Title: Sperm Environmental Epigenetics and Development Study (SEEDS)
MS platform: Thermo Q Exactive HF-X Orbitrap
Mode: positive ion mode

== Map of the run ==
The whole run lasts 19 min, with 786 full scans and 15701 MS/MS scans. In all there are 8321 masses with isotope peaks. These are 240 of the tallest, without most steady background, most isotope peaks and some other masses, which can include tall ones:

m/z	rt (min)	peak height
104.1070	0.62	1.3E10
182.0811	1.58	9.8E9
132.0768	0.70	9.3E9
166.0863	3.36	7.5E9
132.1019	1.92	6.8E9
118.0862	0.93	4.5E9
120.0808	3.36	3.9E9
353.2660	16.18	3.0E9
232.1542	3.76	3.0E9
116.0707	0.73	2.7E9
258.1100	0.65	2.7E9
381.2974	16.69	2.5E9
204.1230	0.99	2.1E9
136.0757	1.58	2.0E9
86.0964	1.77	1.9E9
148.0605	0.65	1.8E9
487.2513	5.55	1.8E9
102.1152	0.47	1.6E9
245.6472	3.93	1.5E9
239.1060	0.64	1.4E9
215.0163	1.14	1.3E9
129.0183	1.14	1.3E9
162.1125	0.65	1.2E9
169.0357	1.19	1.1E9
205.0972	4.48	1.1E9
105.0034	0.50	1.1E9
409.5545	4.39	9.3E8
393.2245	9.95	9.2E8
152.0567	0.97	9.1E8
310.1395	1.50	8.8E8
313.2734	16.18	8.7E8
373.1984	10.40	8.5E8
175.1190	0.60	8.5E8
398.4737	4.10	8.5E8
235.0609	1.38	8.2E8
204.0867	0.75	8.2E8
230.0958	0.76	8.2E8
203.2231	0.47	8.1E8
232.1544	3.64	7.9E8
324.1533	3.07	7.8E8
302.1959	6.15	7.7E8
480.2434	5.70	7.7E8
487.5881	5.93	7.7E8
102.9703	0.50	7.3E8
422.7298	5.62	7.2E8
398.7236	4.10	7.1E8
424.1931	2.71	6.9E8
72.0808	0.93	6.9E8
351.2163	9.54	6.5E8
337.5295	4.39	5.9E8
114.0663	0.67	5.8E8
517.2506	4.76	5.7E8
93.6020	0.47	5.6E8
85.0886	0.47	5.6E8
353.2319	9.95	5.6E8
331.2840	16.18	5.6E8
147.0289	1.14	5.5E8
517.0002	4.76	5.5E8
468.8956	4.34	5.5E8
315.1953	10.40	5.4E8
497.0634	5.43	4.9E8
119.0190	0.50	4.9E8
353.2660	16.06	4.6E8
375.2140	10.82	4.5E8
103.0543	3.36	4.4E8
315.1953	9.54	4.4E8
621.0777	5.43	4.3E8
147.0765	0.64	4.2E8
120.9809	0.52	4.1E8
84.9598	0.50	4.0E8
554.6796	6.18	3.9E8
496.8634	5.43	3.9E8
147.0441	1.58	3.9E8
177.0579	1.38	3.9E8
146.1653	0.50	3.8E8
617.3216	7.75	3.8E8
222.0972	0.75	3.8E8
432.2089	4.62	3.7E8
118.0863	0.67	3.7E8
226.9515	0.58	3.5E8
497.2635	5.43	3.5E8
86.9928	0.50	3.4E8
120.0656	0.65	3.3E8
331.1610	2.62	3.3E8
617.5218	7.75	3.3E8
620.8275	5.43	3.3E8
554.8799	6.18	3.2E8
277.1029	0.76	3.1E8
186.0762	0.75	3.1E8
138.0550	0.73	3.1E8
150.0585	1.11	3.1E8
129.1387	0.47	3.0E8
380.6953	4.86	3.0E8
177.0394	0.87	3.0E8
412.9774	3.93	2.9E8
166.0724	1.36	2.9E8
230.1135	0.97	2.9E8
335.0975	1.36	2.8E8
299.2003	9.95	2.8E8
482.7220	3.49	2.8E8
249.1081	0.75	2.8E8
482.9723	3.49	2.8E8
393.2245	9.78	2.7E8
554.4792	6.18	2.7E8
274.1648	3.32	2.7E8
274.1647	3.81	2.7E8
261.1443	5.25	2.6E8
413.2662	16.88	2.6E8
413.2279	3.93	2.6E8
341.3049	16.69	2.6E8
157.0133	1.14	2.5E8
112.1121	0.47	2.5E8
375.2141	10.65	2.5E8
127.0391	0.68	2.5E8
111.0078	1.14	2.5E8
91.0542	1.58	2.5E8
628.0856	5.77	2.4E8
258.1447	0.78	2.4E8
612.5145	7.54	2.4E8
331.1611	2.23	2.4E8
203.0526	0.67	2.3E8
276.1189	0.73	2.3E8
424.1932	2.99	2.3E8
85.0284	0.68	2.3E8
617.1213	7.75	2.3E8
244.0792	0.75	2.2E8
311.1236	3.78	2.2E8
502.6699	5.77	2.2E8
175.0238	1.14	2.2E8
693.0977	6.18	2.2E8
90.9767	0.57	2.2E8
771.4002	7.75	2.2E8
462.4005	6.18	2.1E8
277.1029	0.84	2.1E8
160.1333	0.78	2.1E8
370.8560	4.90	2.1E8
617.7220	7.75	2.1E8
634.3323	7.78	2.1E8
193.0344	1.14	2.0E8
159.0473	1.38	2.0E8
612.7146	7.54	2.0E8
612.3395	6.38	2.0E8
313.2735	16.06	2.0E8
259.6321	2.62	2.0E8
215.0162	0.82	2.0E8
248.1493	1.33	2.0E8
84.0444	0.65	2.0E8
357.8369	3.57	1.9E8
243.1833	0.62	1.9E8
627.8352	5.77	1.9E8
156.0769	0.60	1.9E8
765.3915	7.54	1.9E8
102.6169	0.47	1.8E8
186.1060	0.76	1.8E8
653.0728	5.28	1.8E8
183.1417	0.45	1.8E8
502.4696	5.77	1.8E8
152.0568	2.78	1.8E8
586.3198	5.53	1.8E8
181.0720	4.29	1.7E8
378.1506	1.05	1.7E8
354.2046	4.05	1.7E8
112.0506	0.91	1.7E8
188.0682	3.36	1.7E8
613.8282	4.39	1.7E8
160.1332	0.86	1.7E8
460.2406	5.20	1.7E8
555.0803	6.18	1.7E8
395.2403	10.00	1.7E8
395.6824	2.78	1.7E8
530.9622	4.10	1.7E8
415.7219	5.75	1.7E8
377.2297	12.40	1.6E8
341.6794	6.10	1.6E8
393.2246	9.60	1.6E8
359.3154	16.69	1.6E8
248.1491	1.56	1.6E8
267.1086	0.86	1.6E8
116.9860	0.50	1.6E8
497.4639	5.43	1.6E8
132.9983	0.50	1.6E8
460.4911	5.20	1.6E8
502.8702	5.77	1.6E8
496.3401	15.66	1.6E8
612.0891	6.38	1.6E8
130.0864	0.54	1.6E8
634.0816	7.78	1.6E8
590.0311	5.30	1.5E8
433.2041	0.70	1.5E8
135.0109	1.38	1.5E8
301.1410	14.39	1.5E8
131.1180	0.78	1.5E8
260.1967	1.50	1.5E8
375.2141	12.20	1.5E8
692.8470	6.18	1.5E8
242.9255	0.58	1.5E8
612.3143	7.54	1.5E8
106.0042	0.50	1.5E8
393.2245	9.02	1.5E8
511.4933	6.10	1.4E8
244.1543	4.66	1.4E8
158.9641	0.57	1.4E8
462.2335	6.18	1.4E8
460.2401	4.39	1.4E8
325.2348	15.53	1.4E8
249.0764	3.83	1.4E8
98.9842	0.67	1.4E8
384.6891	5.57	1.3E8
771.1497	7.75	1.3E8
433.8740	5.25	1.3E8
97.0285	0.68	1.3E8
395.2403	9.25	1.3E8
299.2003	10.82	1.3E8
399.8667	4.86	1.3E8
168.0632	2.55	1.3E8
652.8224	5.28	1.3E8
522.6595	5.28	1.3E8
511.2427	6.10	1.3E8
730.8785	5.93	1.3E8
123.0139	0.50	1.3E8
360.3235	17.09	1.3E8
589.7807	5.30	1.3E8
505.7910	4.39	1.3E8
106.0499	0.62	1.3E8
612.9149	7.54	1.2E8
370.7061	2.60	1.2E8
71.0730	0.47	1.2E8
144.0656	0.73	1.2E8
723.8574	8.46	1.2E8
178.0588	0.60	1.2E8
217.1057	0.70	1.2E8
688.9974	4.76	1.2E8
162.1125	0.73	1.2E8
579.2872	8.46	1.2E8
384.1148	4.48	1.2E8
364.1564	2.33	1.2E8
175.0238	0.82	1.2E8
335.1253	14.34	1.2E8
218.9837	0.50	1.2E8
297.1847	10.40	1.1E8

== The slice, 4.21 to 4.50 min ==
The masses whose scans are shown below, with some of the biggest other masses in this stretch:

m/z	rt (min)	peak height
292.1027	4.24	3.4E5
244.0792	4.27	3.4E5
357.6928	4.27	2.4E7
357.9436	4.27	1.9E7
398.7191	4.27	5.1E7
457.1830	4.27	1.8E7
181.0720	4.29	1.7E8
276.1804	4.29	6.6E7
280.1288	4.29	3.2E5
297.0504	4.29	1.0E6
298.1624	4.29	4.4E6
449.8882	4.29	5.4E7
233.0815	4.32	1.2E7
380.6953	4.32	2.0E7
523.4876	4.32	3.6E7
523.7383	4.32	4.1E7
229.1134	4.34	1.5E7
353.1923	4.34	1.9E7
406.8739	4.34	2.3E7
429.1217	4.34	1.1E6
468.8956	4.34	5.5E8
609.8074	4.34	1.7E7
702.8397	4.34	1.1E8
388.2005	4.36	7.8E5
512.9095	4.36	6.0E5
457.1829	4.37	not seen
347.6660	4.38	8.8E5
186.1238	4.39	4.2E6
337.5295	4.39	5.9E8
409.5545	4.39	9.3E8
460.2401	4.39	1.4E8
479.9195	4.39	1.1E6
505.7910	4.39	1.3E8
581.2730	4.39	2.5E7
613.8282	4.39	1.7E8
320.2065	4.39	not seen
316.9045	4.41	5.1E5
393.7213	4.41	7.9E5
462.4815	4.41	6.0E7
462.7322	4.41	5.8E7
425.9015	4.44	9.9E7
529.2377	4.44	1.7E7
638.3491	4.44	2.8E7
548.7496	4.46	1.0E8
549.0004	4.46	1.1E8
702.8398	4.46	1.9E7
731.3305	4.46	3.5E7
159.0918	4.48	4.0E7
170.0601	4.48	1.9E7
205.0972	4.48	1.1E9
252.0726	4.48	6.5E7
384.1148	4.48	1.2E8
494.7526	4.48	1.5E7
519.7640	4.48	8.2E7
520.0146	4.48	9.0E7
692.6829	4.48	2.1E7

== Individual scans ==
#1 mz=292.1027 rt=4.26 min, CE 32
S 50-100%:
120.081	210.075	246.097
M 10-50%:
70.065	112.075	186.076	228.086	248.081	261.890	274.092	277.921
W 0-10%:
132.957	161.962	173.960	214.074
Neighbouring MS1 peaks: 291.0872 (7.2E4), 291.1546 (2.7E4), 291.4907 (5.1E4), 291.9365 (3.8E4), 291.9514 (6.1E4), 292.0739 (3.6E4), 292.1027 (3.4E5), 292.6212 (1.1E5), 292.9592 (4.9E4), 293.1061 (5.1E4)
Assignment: Ion formula probably C11H18NO8+. (p = 0.83). Likely class: Carboxylic acids and derivatives.
Possible structures for C11H17NO8 [M+H]+ (probability): 0.13 neodysiherbaine A, NC(CC1(C(=O)O)CC2OCC(O)C(O)C2O1)C(=O)O | 0.87 something else
Assigned peaks: 274.092 C11H16NO7+ (loss of H2O) | 246.097 C10H16NO6+ (loss of CH2O2) | 186.076 C8H12NO4+ | 120.081 C8H10N+ | 112.075 C6H10NO+ | 70.065 C4H8N+

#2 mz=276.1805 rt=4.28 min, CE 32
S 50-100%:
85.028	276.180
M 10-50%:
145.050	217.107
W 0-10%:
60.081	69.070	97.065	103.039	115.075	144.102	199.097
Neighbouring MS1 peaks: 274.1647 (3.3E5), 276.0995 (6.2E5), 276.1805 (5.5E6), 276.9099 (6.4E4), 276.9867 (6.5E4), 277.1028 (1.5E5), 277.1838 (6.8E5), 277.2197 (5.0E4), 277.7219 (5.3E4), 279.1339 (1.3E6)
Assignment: Lipid: CAR 6:0;O (C13H25NO5, [M+H]+).
Assigned peaks: 276.180 C13H26NO5+ (precursor) | 217.107 C10H17O5+ (loss of C3H9N) | 199.097 C10H15O4+ | 145.050 C6H9O4+ | 144.102 C7H14NO2+ | 115.075 C6H11O2+ | 103.039 C4H7O3+ | 85.028 C4H5O2+ | 69.070 C5H9+ | 60.081 C3H10N+

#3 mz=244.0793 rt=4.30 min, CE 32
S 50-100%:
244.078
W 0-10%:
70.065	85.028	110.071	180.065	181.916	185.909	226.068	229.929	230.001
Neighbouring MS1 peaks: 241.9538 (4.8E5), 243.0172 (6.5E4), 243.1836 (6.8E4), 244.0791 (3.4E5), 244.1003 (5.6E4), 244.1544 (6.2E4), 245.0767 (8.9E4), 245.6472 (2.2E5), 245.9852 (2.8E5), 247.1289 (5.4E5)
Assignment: Composition C8H15NNaO6+; not identified further. This scan alone may not settle the call.

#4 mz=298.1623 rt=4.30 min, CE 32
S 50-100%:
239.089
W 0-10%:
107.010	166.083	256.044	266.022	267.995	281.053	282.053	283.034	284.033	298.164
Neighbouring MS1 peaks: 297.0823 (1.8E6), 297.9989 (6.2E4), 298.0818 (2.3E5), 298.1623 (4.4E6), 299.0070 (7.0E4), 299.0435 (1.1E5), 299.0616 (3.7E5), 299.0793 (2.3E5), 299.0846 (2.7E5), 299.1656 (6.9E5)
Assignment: Comes out with scan 2, and together they fit one molecule, C13H25NO5, as [M+H]+ there and [M+Na]+ here. That would make the ion C13H25NNaO5+.
Assigned peaks: 298.164 C13H25NNaO5+ (precursor) | 239.089 C10H16NaO5+ (loss of C3H9N)

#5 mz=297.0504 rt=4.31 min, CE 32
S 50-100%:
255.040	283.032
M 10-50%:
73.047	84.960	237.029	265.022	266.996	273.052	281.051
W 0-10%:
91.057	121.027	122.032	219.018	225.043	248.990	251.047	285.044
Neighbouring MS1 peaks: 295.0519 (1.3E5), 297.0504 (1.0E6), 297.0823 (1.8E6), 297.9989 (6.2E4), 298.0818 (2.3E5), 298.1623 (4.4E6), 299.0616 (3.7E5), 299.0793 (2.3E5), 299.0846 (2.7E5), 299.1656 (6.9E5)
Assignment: Losses from the precursor: C2H2O to 255.040. The spectrum may be mixed.

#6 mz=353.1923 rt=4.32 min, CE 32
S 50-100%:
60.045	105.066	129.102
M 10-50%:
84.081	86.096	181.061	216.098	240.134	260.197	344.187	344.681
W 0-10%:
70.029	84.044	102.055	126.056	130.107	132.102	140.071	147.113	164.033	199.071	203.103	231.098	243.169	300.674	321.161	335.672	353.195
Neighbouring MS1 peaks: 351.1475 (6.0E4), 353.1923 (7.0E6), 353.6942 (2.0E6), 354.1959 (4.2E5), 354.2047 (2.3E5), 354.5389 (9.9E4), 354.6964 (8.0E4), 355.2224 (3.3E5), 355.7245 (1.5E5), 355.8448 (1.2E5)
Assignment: By mass alone: 147.113 C6H15N2O2+, 132.102 C6H14NO2+, 129.102 C6H13N2O+, 105.066 C3H9N2O2+, 102.055 C4H8NO2+, 86.096 C5H12N+, 84.081 C5H10N+, 84.044 C4H6NO+, 70.029 C3H4NO+, 60.045 C2H6NO+. Candidate ion formulas, none certain: C14H29N2O8+ 0.19.

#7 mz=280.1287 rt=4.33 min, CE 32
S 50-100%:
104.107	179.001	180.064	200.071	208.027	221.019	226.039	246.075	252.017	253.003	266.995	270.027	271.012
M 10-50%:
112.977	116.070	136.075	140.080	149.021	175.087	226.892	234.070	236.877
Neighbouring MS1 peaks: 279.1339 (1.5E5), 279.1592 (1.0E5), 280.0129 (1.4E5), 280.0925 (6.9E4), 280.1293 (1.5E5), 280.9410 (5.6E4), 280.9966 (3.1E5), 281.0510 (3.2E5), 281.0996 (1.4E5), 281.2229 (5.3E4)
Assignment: Composition C13H18N3O4+; not identified further. This scan alone may not settle the call. Some main peaks are unassigned, so the spectrum may be mixed. The spectrum may be mixed.

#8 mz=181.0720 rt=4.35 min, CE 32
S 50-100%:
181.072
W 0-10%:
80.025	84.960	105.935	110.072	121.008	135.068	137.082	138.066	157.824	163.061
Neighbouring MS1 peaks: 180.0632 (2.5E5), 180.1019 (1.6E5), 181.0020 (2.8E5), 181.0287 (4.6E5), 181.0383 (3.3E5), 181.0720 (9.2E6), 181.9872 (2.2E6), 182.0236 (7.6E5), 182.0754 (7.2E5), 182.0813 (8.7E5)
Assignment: Ion formula probably C7H9N4O2+. This scan alone may not settle the call. (p = 0.74).
Possible structures for C7H8N4O2 [M+H]+ (probability): 0.07 Theophylline, Cn1c(=O)c2[nH]cnc2n(C)c1=O | 0.03 Paraxanthine, Cn1c(O)nc2ncn(C)c2c1=O | 0.90 something else
Assigned peaks: 181.072 C7H9N4O2+ (precursor) | 163.061 C7H7N4O+ (loss of H2O) | 138.066 C6H8N3O+ (loss of HNCO) | 137.082 C6H9N4+ (loss of CO2) | 110.072 C5H8N3+ (loss of C2HNO2) | 80.025 C5H4O+•

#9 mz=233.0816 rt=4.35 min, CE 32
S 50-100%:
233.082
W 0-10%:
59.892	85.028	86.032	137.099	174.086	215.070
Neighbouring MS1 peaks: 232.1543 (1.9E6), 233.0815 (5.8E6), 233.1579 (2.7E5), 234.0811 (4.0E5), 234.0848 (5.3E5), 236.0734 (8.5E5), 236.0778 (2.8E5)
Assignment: Ion formula probably C8H16NaO6+. What was isolated is the M+2 isotope of that ion.

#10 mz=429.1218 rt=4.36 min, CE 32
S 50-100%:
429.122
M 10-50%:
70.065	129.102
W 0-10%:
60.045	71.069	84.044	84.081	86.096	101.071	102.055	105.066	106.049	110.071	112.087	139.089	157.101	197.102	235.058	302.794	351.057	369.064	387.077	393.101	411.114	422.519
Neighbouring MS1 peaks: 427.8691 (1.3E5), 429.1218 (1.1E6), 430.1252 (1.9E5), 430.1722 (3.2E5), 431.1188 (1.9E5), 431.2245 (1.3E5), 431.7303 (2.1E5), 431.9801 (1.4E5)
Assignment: By mass alone: 157.101 C12H13+, 129.102 C6H13N2O+, 112.087 C5H10N3+, 110.071 C5H8N3+, 105.066 C3H9N2O2+, 102.055 C4H8NO2+, 101.071 C4H9N2O+, 86.096 C5H12N+, 84.081 C5H10N+, 84.044 C4H6NO+, 70.065 C4H8N+, 60.045 C2H6NO+. Candidate ion formulas, none certain: C20H21N4O5S+ 0.08.

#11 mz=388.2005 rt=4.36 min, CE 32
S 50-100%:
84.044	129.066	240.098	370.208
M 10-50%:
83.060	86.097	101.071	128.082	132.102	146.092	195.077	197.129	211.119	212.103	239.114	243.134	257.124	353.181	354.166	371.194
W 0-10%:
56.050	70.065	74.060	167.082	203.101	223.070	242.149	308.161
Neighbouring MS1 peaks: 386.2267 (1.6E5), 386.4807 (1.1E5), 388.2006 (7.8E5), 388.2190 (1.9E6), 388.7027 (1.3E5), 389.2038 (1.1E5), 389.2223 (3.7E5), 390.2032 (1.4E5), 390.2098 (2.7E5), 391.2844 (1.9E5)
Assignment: By mass alone: 167.082 C8H11N2O2+, 146.092 C5H12N3O2+, 132.102 C6H14NO2+, 129.066 C5H9N2O2+, 128.082 C5H10N3O+, 101.071 C4H9N2O+, 86.097 C5H12N+, 84.044 C4H6NO+, 83.060 C4H7N2+, 74.060 C3H8NO+. The spectrum may be mixed.

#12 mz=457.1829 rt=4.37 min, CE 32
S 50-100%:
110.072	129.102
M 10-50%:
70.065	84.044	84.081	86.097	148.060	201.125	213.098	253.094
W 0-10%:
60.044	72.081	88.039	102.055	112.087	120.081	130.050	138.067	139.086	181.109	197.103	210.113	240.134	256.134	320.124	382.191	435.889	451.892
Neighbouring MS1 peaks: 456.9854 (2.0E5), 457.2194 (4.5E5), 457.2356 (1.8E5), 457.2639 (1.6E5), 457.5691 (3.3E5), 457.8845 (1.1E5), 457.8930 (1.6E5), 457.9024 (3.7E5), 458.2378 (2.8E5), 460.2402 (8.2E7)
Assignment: [M+H]+ of C21H24N6O6; a weak lead is NC(Cc1cnc[nH]1)C(=O)NC(CC(=O)O)C(=O)NC(Cc1c[nH]c2ccccc12)C(=O)O or something close to it. This scan alone may not settle the call. (p = 0.56).
Assigned peaks: 253.094 C10H13N4O4+ | 240.134 C11H18N3O3+ | 213.098 C8H13N4O3+ | 197.103 C8H13N4O2+ | 181.109 C8H13N4O+ | 148.060 C5H10NO4+ | 138.067 C6H8N3O+ | 130.050 C5H8NO3+ | 129.102 C6H13N2O+ | 120.081 C8H10N+ | 110.072 C5H8N3+ | 102.055 C4H8NO2+ | 86.097 C5H12N+ | 84.081 C5H10N+ | 84.044 C4H6NO+ | 70.065 C4H8N+

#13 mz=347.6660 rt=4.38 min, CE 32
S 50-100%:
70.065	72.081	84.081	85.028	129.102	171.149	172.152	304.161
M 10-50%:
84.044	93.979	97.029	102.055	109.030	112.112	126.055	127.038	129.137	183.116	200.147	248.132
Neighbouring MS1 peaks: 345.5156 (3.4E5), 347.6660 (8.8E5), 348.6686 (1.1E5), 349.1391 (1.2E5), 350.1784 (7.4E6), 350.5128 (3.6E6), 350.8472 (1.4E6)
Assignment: By mass alone: 126.055 C6H8NO2+, 112.112 C7H14N+, 102.055 C4H8NO2+, 97.029 C5H5O2+, 85.028 C4H5O2+, 84.081 C5H10N+, 72.081 C4H10N+, 70.065 C4H8N+.

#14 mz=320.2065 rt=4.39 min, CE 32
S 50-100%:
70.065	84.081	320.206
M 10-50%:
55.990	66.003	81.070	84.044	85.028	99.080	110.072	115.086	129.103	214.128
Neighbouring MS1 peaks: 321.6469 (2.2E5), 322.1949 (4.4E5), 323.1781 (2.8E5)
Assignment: A weak lead: CAR 8:0;O2, C15H29NO6, [M+H]+. This scan alone may not settle the call. (p = 0.73).
Assigned peaks: 320.206 C15H30NO6+ (precursor) | 99.080 C6H11O+ | 85.028 C4H5O2+ | 84.081 C5H10N+ | 84.044 C4H6NO+ | 81.070 C6H9+ | 70.065 C4H8N+

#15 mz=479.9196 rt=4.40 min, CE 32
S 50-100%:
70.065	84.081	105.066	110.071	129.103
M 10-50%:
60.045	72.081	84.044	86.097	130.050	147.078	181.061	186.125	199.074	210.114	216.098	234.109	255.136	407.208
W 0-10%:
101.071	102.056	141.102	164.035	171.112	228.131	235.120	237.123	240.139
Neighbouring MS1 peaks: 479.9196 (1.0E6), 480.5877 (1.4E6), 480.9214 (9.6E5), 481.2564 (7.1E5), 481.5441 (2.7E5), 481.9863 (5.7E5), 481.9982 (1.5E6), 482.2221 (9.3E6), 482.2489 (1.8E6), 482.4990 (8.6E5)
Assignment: By mass alone: 141.102 C7H13N2O+, 130.050 C5H8NO3+, 129.103 C6H13N2O+, 110.071 C5H8N3+, 105.066 C3H9N2O2+, 102.056 C4H8NO2+, 101.071 C4H9N2O+, 86.097 C5H12N+, 84.081 C5H10N+, 84.044 C4H6NO+, 72.081 C4H10N+, 70.065 C4H8N+, 60.045 C2H6NO+. The spectrum may be mixed.

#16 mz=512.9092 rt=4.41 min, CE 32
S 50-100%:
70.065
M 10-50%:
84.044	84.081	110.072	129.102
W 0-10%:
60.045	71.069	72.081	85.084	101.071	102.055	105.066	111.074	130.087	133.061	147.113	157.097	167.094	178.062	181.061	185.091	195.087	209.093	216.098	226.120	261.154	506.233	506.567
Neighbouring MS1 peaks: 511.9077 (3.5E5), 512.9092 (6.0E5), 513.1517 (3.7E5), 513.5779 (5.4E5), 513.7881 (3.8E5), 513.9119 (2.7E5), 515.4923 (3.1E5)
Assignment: By mass alone: 157.097 C7H13N2O2+, 129.102 C6H13N2O+, 110.072 C5H8N3+, 105.066 C3H9N2O2+, 101.071 C4H9N2O+, 84.081 C5H10N+, 84.044 C4H6NO+, 70.065 C4H8N+, 60.045 C2H6NO+. The spectrum may be mixed.

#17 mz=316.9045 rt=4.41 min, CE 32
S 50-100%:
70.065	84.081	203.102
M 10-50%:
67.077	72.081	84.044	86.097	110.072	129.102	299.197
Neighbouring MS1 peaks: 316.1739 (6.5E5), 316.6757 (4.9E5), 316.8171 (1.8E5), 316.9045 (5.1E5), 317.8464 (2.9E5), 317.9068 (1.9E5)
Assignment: By mass alone: 110.072 C5H8N3+, 86.097 C5H12N+, 84.081 C5H10N+, 84.044 C4H6NO+, 72.081 C4H10N+, 70.065 C4H8N+. The spectrum may be mixed.

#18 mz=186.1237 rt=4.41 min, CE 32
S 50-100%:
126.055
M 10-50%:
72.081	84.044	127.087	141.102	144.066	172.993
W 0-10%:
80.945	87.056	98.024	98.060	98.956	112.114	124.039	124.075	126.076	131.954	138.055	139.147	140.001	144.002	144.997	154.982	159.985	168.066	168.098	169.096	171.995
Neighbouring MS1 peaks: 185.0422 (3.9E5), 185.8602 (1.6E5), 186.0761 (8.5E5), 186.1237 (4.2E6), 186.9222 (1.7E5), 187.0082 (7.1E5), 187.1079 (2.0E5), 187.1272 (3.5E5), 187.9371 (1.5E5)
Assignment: Ion formula probably C8H16N3O2+. This scan alone may not settle the call. (p = 0.87).
Possible structures for C8H17N3O3 [M+H-H2O]+ (probability): 0.10 2-amino-N-(2-hydroxy-2-methylpropyl)butanediamide, CC(C)(O)CNC(=O)C(N)CC(N)=O | 0.90 something else
Assigned peaks: 141.102 C7H13N2O+ (loss of CH3NO) | 127.087 C6H11N2O+ (loss of C2H5NO) | 126.055 C6H8NO2+ (loss of C2H8N2) | 124.075 C7H10NO+ (loss of CH6N2O) | 98.060 C5H8NO+ (loss of C3H8N2O) | 98.024 C4H4NO2+ (loss of C4H12N2) | 87.056 C3H7N2O+ (loss of C5H9NO) | 84.044 C4H6NO+ | 72.081 C4H10N+

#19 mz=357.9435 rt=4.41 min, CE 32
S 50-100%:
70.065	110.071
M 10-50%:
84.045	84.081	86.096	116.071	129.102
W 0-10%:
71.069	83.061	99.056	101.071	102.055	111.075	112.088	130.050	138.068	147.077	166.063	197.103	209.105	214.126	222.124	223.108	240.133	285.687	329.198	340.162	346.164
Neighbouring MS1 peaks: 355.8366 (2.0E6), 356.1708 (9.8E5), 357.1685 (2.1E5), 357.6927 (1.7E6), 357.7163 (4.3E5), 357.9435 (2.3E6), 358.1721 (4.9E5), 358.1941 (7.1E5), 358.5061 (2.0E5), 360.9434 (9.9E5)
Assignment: By mass alone: 147.077 C5H11N2O3+, 130.050 C5H8NO3+, 129.102 C6H13N2O+, 116.071 C5H10NO2+, 110.071 C5H8N3+, 86.096 C5H12N+, 84.081 C5H10N+, 84.045 C4H6NO+, 83.061 C4H7N2+, 70.065 C4H8N+. The spectrum may be mixed.

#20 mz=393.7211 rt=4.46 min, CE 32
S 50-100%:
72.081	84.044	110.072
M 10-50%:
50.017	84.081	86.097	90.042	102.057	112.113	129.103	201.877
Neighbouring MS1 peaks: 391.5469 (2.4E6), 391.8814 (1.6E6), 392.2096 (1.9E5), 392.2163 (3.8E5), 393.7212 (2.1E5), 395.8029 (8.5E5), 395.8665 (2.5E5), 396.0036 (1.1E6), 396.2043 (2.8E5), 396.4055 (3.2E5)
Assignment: By mass alone: 86.097 C5H12N+, 84.081 C5H10N+, 84.044 C4H6NO+, 72.081 C4H10N+.

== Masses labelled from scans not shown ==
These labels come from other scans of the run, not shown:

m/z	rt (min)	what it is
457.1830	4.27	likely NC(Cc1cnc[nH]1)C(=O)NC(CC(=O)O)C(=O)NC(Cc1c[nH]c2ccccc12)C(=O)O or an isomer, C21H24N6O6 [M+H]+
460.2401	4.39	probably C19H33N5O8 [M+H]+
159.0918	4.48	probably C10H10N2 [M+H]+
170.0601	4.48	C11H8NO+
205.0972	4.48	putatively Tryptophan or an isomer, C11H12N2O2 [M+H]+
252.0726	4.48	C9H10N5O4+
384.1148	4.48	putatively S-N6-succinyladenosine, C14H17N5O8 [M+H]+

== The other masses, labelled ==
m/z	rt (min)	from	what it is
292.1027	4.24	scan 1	tentatively C11H18NO8+
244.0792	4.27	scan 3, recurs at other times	probably C8H15NNaO6+ (perhaps background, or a peak's tail)
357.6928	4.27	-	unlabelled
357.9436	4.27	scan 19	unlabelled
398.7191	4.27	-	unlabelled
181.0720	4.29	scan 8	tentatively C7H9N4O2+
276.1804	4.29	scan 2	CAR 6:0;O, C13H25NO5 [M+H]+
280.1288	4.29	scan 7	probably C13H18N3O4+ (the spectrum may be mixed)
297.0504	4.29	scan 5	unlabelled
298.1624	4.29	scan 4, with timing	probably [M+Na]+ of the molecule that gives 276.1804 (CAR 6:0;O)
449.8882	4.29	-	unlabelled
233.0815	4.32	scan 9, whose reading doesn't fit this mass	unlabelled
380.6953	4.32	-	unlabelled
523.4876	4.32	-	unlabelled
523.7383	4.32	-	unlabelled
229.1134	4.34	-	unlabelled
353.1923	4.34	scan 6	unlabelled
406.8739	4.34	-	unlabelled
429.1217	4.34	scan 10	unlabelled
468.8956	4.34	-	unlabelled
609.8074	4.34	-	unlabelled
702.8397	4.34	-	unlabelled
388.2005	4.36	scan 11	unlabelled
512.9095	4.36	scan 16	unlabelled
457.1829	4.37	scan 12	tentatively NC(Cc1cnc[nH]1)C(=O)NC(CC(=O)O)C(=O)NC(Cc1c[nH]c2ccccc12)C(=O)O or an isomer, C21H24N6O6 [M+H]+ (not in the survey scan, so doubtful)
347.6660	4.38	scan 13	unlabelled
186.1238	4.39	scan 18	tentatively C8H16N3O2+
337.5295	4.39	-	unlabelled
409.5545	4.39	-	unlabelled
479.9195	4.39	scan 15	unlabelled
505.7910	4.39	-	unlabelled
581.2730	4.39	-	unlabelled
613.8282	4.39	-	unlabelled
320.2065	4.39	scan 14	tentatively CAR 8:0;O2, C15H29NO6 [M+H]+ (not in the survey scan, so doubtful)
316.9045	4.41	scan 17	unlabelled
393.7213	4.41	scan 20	unlabelled
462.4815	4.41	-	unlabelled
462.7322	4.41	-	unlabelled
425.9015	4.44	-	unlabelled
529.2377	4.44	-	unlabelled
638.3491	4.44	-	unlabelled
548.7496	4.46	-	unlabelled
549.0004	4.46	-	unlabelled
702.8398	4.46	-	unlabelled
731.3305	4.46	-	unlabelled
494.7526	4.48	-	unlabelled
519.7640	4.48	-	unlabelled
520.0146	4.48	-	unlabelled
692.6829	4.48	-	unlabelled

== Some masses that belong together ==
- At 4.29 min, 2 masses probably come from one molecule, CAR 6:0;O (C13H25NO5): 276.1804 [M+H]+ and 298.1624 [M+Na]+.